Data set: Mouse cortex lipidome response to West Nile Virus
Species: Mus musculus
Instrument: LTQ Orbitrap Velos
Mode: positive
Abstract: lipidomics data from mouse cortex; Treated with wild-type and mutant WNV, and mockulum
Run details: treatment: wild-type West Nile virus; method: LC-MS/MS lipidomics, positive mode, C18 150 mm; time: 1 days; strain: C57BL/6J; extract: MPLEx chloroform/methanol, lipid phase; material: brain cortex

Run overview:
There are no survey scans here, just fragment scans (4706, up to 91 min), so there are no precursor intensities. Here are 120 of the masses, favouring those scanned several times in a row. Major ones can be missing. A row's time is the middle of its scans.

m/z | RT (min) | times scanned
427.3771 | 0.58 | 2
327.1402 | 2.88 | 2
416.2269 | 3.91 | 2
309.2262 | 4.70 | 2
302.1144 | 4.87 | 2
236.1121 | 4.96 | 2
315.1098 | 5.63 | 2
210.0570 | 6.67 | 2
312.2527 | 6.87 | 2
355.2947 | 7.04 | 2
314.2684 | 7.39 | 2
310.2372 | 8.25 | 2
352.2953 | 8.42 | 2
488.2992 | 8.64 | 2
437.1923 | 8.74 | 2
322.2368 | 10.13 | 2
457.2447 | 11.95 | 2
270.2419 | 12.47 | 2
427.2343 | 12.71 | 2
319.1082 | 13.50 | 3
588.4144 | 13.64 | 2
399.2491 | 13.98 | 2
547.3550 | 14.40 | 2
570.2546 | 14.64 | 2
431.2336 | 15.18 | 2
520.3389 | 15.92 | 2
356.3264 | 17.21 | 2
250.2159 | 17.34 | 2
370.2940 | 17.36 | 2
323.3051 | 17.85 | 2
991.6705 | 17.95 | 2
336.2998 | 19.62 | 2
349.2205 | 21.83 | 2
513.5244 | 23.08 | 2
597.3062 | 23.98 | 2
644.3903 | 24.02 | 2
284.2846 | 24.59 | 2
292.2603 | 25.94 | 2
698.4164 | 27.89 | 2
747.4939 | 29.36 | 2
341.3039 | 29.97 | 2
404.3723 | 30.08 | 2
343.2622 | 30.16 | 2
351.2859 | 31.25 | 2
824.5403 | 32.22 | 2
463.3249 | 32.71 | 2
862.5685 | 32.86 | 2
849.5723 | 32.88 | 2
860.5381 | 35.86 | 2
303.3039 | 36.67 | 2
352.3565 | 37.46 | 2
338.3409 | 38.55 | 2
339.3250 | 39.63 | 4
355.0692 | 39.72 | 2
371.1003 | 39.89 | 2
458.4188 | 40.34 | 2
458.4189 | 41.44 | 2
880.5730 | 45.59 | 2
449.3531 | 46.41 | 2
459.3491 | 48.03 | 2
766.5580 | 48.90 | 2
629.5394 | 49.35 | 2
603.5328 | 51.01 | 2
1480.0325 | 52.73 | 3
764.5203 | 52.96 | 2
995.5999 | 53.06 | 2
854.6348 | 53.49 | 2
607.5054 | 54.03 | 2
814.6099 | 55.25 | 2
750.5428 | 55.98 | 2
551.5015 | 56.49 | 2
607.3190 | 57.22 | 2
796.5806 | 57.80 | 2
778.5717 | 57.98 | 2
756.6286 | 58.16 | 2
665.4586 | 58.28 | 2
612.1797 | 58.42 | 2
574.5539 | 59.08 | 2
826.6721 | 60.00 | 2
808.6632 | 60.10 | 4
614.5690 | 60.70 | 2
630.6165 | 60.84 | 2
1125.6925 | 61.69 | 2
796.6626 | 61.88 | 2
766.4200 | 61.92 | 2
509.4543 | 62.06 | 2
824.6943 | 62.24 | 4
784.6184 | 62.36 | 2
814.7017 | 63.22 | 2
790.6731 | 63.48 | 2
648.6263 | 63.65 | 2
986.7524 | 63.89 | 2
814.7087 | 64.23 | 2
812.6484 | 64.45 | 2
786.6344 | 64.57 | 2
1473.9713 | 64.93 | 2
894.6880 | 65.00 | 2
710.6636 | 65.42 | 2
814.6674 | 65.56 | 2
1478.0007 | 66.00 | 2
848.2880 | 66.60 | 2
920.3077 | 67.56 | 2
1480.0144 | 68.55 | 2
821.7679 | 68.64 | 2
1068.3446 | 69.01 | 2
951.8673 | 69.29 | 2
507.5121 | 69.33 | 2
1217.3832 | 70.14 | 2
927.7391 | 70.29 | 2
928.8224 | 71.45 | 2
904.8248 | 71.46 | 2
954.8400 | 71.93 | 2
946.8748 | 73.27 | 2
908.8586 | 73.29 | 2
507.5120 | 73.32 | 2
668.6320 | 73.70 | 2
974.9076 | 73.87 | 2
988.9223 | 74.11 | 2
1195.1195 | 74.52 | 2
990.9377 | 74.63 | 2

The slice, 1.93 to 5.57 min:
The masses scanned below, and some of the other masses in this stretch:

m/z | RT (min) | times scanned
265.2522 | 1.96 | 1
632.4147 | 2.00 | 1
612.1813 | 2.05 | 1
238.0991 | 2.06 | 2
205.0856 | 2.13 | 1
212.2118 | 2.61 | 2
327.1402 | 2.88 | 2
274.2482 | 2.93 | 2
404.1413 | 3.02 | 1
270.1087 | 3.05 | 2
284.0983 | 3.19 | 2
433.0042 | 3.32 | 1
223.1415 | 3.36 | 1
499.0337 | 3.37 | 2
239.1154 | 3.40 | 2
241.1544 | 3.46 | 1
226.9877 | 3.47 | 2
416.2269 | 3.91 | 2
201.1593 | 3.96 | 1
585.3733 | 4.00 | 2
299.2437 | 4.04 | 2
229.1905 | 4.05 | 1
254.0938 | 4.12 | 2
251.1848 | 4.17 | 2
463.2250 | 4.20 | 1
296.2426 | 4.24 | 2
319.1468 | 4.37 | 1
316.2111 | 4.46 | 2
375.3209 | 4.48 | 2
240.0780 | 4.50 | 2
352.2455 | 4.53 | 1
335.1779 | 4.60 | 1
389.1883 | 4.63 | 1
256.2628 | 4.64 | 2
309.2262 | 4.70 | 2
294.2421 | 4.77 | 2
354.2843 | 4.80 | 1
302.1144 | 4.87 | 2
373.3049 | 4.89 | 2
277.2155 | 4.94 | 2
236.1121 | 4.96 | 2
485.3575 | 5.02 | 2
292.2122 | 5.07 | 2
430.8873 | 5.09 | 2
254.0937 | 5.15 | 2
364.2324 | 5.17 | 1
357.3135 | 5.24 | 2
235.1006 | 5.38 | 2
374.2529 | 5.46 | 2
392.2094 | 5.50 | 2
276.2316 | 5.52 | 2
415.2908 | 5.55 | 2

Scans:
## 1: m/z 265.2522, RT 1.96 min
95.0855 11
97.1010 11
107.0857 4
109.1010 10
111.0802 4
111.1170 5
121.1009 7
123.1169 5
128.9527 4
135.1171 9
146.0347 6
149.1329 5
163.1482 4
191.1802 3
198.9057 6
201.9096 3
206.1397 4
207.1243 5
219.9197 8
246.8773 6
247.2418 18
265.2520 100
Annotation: The ion is C18H33O+. (p = 1.00).
Peaks: 265.2520 = C18H33O+ precursor | 247.2418 = C18H31+ loss of H2O | 191.1802 = C14H23+ loss of C4H10O | 163.1482 = C12H19+ | 149.1329 = C11H17+ | 135.1171 = C10H15+ | 123.1169 = C9H15+ | 121.1009 = C9H13+ | 111.1170 = C8H15+ | 111.0802 = C7H11O+ | 109.1010 = C8H13+ | 107.0857 = C8H11+ | 97.1010 = C7H13+ | 95.0855 = C7H11+

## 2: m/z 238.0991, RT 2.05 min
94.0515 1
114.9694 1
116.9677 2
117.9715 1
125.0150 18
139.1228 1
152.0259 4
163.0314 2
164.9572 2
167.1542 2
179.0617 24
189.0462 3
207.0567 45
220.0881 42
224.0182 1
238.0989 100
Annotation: [M+H]+ of C13H16ClNO: Ketamine, CNC1(c2ccccc2Cl)CCCCC1=O, or an isomer much like it. (p = 0.94).
Peaks: 238.0989 = C13H17ClNO+ precursor | 220.0881 = C13H15ClN+ loss of H2O | 207.0567 = C12H12ClO+ loss of CH5N | 189.0462 = C12H10Cl+ | 179.0617 = C11H12Cl+ loss of C2H5NO | 163.0314 = C10H8Cl+ loss of C3H9NO | 152.0259 = C8H7ClN+ loss of C5H10O | 125.0150 = C7H6Cl+
Candidates for C13H16ClNO [M+H]+, with the chance of each: Ketamine, CNC1(c2ccccc2Cl)CCCCC1=O (0.46) | something else (0.54)

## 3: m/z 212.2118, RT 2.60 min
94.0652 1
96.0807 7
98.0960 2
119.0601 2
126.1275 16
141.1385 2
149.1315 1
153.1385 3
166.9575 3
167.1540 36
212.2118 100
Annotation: C12H26N3+; most likely C12H25N3 as [M+H]+. No structure assigned. (p = 0.95).
Peaks: 212.2118 = C12H26N3+ precursor | 167.1540 = C10H19N2+ loss of C2H7N | 153.1385 = C9H17N2+ loss of C3H9N | 141.1385 = C8H17N2+ loss of C4H9N | 126.1275 = C8H16N+ loss of C4H10N2 | 98.0960 = C6H12N+ | 96.0807 = C6H10N+

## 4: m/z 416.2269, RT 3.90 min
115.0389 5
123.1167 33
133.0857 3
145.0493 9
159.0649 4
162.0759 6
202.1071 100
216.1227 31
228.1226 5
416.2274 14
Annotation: C20H34NO8+; most likely C20H33NO8 as [M+H]+. No structure assigned. (p = 0.94).
Peaks: 416.2274 = C20H34NO8+ precursor | 228.1226 = C11H18NO4+ | 216.1227 = C10H18NO4+ | 202.1071 = C9H16NO4+ | 162.0759 = C6H12NO4+ | 145.0493 = C6H9O4+ | 123.1167 = C9H15+ | 115.0389 = C5H7O3+
Candidates for C20H33NO8 [M+H]+, with the chance of each: COC(=O)CCC(=O)OC1CC(C)(C)N(CCOC(=O)CCC(=O)O)C(C)(C)C1 (in silico) (0.21) | something else (0.79)

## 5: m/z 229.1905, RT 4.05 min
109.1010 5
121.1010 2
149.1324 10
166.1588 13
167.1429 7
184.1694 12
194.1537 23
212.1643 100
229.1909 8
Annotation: The ion is C12H25N2O2+. (p = 1.00).
Peaks: 229.1909 = C12H25N2O2+ precursor | 212.1643 = C12H22NO2+ loss of NH3 | 194.1537 = C12H20NO+ loss of H2O + NH3 | 184.1694 = C11H22NO+ loss of CH3NO | 167.1429 = C11H19O+ loss of CH6N2O | 166.1588 = C11H20N+ loss of CH5NO2 | 149.1324 = C11H17+ | 109.1010 = C8H13+
Candidates, with the chance of each: Dodecanediamide, NC(=O)CCCCCCCCCCC(N)=O as [M+H]+ (0.44) | 2,9-dimethyldecanediamide, CC(CCCCCCC(C)C(N)=O)C(N)=O as [M+H]+ (0.06) | azacyclotridecane-2,13-dione, O=C1CCCCCCCCCCC(=O)N1 as [M+NH4]+ (0.04) | something else (0.46)

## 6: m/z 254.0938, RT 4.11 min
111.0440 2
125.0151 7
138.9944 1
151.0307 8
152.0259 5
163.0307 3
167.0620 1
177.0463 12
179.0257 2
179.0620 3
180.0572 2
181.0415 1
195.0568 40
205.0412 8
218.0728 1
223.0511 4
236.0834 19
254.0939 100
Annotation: C13H17ClNO2+; most likely C13H16ClNO2 as [M+H]+. No structure assigned. (p = 0.99). Likely class: Benzene and substituted derivatives.
Peaks: 254.0939 = C13H17ClNO2+ precursor | 236.0834 = C13H15ClNO+ loss of H2O | 223.0511 = C12H12ClO2+ loss of CH5N | 205.0412 = C12H10ClO+ | 195.0568 = C11H12ClO+ loss of C2H5NO | 180.0572 = C10H11ClN+ loss of C3H6O2 | 179.0620 = C11H12Cl+ loss of C2H5NO2 | 179.0257 = C10H8ClO+ loss of C3H9NO | 177.0463 = C11H10Cl+ loss of C2H7NO2 | 163.0307 = C10H8Cl+ loss of C3H9NO2 | 152.0259 = C8H7ClN+ | 151.0307 = C9H8Cl+ | 125.0151 = C7H6Cl+ | 111.0440 = C6H7O2+
Candidates for C13H16ClNO2 [M+H]+, with the chance of each: Cyclohexanone, 2-(2-chlorophenyl)-6-hydroxy-2-(methylamino), CNC1(c2ccccc2Cl)CCCC(O)C1=O (0.38) | CNC1(c2ccccc2Cl)CCC(O)CC1=O (0.11) | 4-Hydroxyketamine, CNC1(c2ccccc2Cl)CC(O)CCC1=O (0.06) | something else (0.45)

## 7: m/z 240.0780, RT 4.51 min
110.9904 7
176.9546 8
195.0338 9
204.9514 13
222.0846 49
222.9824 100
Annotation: The ion is C12H15ClNO2+. This scan alone may not settle the call. Much of the strong signal is not assigned to this ion.

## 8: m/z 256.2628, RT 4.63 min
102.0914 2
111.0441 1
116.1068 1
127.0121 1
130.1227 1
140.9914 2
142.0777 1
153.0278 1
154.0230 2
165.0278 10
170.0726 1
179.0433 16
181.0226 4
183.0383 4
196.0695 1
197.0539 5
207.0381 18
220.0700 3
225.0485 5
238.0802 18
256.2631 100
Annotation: Tentative composition C16H34NO+. This scan alone may not settle the call.

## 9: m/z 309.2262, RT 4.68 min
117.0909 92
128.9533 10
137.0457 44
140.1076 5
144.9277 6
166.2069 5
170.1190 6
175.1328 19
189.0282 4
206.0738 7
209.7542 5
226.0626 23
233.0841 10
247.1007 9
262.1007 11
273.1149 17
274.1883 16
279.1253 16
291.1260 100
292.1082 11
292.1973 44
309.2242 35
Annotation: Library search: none. No confident formula. By mass alone: 140.1076 C8H14NO+, 117.0909 C6H13O2+.

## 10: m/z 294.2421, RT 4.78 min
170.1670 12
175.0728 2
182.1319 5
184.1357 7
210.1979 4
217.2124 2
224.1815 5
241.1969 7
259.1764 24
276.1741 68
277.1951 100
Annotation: The ion is C18H32NO2+. This scan alone may not settle the call. Much of the strong signal is not assigned to this ion.

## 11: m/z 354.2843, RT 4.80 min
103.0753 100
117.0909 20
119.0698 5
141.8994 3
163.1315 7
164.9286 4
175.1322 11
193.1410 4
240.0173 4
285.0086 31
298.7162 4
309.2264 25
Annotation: Tentative composition C17H40NO6+. (p = 0.68).
Peaks: 309.2264 = C15H33O6+ loss of C2H7N | 175.1322 = C9H19O3+ | 119.0698 = C5H11O3+ | 117.0909 = C6H13O2+ | 103.0753 = C5H11O2+
Candidates for C17H36O6 [M+NH4]+, with the chance of each: CCCCOCCOCCOCOCCOCCOCCCC (0.50) | something else (0.50)

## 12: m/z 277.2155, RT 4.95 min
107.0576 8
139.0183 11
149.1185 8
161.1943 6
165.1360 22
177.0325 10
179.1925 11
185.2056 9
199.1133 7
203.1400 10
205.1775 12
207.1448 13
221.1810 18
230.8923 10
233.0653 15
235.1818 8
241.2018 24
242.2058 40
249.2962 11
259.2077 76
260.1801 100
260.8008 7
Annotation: The ion is C18H29O2+. This scan alone may not settle the call. Much of the strong signal is not assigned to this ion.

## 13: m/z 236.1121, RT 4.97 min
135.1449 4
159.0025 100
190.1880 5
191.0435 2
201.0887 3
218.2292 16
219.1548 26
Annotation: Tentative composition C9H18NO6+. This scan alone may not settle the call. Much of the strong signal is not assigned to this ion.

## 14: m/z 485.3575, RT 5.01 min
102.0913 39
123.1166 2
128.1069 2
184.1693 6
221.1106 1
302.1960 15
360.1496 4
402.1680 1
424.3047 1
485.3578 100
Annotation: [M+H]+ of C26H48N2O6, probably CC1(C)CC(OC(=O)CCC(=O)OC2CC(C)(C)N(CCO)C(C)(C)C2)CC(C)(C)N1CCO. (p = 0.71).
Peaks: 485.3578 = C26H49N2O6+ precursor | 302.1960 = C15H28NO5+ (*OC(=O)CCC(=O)OC1CC(C)(C)N(CCO)C(C)(C)C1) | 184.1693 = C11H22NO+ (*C1CC(C)(C)N(CCO)C(C)(C)C1) | 128.1069 = C7H14NO+ | 123.1166 = C9H15+ | 102.0913 = C5H12NO+
Candidates for C26H48N2O6 [M+H]+, with the chance of each: CC1(C)CC(OC(=O)CCC(=O)OC2CC(C)(C)N(CCO)C(C)(C)C2)CC(C)(C)N1CCO (0.71) | CCON1C(C)(C)CC(OC(=O)CCC(=O)OC2CC(C)(C)N(OCC)C(C)(C)C2)CC1(C)C (0.04) | something else (0.25)

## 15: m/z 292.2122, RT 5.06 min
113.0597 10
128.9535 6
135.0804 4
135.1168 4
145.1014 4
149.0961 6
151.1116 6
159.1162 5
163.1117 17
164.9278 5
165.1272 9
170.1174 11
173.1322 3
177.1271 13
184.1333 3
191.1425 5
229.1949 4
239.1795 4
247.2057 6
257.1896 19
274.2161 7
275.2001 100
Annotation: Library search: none. No confident formula.

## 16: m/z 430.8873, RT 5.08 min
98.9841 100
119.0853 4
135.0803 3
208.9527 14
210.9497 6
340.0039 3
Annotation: Reads as inorganic or metal-containing ion. (p = 0.80)

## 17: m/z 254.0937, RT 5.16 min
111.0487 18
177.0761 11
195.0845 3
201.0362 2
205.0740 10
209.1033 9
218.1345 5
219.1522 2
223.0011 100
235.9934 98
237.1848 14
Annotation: The ion is C13H17ClNO2+. This scan alone may not settle the call. Much of the strong signal is not assigned to this ion.

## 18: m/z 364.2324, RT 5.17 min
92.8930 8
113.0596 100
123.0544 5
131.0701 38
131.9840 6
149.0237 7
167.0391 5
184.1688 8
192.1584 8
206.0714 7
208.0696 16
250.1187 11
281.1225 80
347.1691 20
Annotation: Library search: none. No confident formula. By mass alone: 131.0701 C6H11O3+, 113.0596 C6H9O2+.

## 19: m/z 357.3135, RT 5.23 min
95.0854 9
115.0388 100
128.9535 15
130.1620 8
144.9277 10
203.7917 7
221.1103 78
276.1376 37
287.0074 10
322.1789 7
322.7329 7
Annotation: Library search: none. No confident formula. By mass alone: 115.0388 C5H7O3+, 95.0854 C7H11+.

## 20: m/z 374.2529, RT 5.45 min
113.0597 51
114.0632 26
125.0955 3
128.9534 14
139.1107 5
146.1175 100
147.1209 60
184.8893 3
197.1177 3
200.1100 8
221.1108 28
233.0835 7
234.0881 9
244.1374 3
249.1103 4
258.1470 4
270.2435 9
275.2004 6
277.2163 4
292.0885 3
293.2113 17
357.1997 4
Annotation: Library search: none. No confident formula. By mass alone: 146.1175 C7H16NO2+, 113.0597 C6H9O2+.

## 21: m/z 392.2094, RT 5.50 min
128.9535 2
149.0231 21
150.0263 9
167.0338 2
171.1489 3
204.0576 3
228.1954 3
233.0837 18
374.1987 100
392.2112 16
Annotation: C21H31ClN3O2+; most likely C21H30ClN3O2 as [M+H]+. No structure assigned. (p = 0.72).
Peaks: 392.2112 = C21H31ClN3O2+ precursor | 374.1987 = C21H29ClN3O+ loss of H2O | 233.0837 = C13H14ClN2+

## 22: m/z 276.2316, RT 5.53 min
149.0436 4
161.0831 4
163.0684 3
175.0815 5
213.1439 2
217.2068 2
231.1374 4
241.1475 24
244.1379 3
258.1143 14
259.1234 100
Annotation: The ion is C18H30NO+. This scan alone may not settle the call. Much of the strong signal is not assigned to this ion.

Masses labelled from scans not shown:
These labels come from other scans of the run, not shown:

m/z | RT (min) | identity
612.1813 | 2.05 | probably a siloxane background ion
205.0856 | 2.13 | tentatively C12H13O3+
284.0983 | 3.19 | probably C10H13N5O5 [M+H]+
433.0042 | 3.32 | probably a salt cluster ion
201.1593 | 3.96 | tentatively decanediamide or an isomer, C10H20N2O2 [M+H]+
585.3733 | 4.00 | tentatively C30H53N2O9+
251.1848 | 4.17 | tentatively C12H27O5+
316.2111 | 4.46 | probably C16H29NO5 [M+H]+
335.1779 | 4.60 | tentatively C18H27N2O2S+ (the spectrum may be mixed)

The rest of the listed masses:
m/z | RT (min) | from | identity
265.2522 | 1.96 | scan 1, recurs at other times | C18H33O+ (perhaps background, or a peak's tail)
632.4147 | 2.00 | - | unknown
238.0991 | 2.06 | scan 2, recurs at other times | Ketamine or an isomer, C13H16ClNO [M+H]+ (perhaps background, or a peak's tail)
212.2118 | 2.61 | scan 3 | probably C12H25N3 [M+H]+
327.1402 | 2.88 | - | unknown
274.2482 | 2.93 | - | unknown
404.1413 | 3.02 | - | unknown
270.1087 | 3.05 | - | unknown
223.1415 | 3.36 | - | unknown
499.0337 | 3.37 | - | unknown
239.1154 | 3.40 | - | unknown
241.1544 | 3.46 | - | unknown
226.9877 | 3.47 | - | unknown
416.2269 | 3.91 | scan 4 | probably C20H33NO8 [M+H]+
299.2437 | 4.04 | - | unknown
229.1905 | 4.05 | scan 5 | C12H25N2O2+
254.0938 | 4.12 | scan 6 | probably C13H16ClNO2 [M+H]+
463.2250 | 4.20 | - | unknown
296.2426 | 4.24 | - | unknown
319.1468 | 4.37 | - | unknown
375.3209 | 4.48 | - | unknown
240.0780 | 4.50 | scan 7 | probably C12H15ClNO2+ (the spectrum may be mixed)
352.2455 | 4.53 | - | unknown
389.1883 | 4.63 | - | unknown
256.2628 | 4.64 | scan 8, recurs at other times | tentatively C16H34NO+ (perhaps background, or a peak's tail)
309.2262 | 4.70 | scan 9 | unknown
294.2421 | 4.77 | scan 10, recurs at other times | probably C18H32NO2+ (the spectrum may be mixed) (perhaps background, or a peak's tail)
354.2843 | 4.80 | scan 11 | tentatively C17H40NO6+
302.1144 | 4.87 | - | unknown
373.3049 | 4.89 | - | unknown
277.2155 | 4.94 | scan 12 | probably C18H29O2+ (the spectrum may be mixed)
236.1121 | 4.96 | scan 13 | tentatively C9H18NO6+ (the spectrum may be mixed)
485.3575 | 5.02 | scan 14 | likely CC1(C)CC(OC(=O)CCC(=O)OC2CC(C)(C)N(CCO)C(C)(C)C2)CC(C)(C)N1CCO, C26H48N2O6 [M+H]+, usually a lab contaminant
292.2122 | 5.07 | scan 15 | unknown
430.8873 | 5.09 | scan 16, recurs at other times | probably an inorganic or metal-containing ion (perhaps background, or a peak's tail)
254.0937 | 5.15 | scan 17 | probably C13H17ClNO2+ (the spectrum may be mixed)
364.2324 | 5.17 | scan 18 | unknown
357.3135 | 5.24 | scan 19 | unknown
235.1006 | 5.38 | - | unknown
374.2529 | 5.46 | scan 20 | unknown
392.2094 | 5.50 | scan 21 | probably C21H30ClN3O2 [M+H]+
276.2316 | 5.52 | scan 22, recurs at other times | probably C18H30NO+ (the spectrum may be mixed) (perhaps background, or a peak's tail)
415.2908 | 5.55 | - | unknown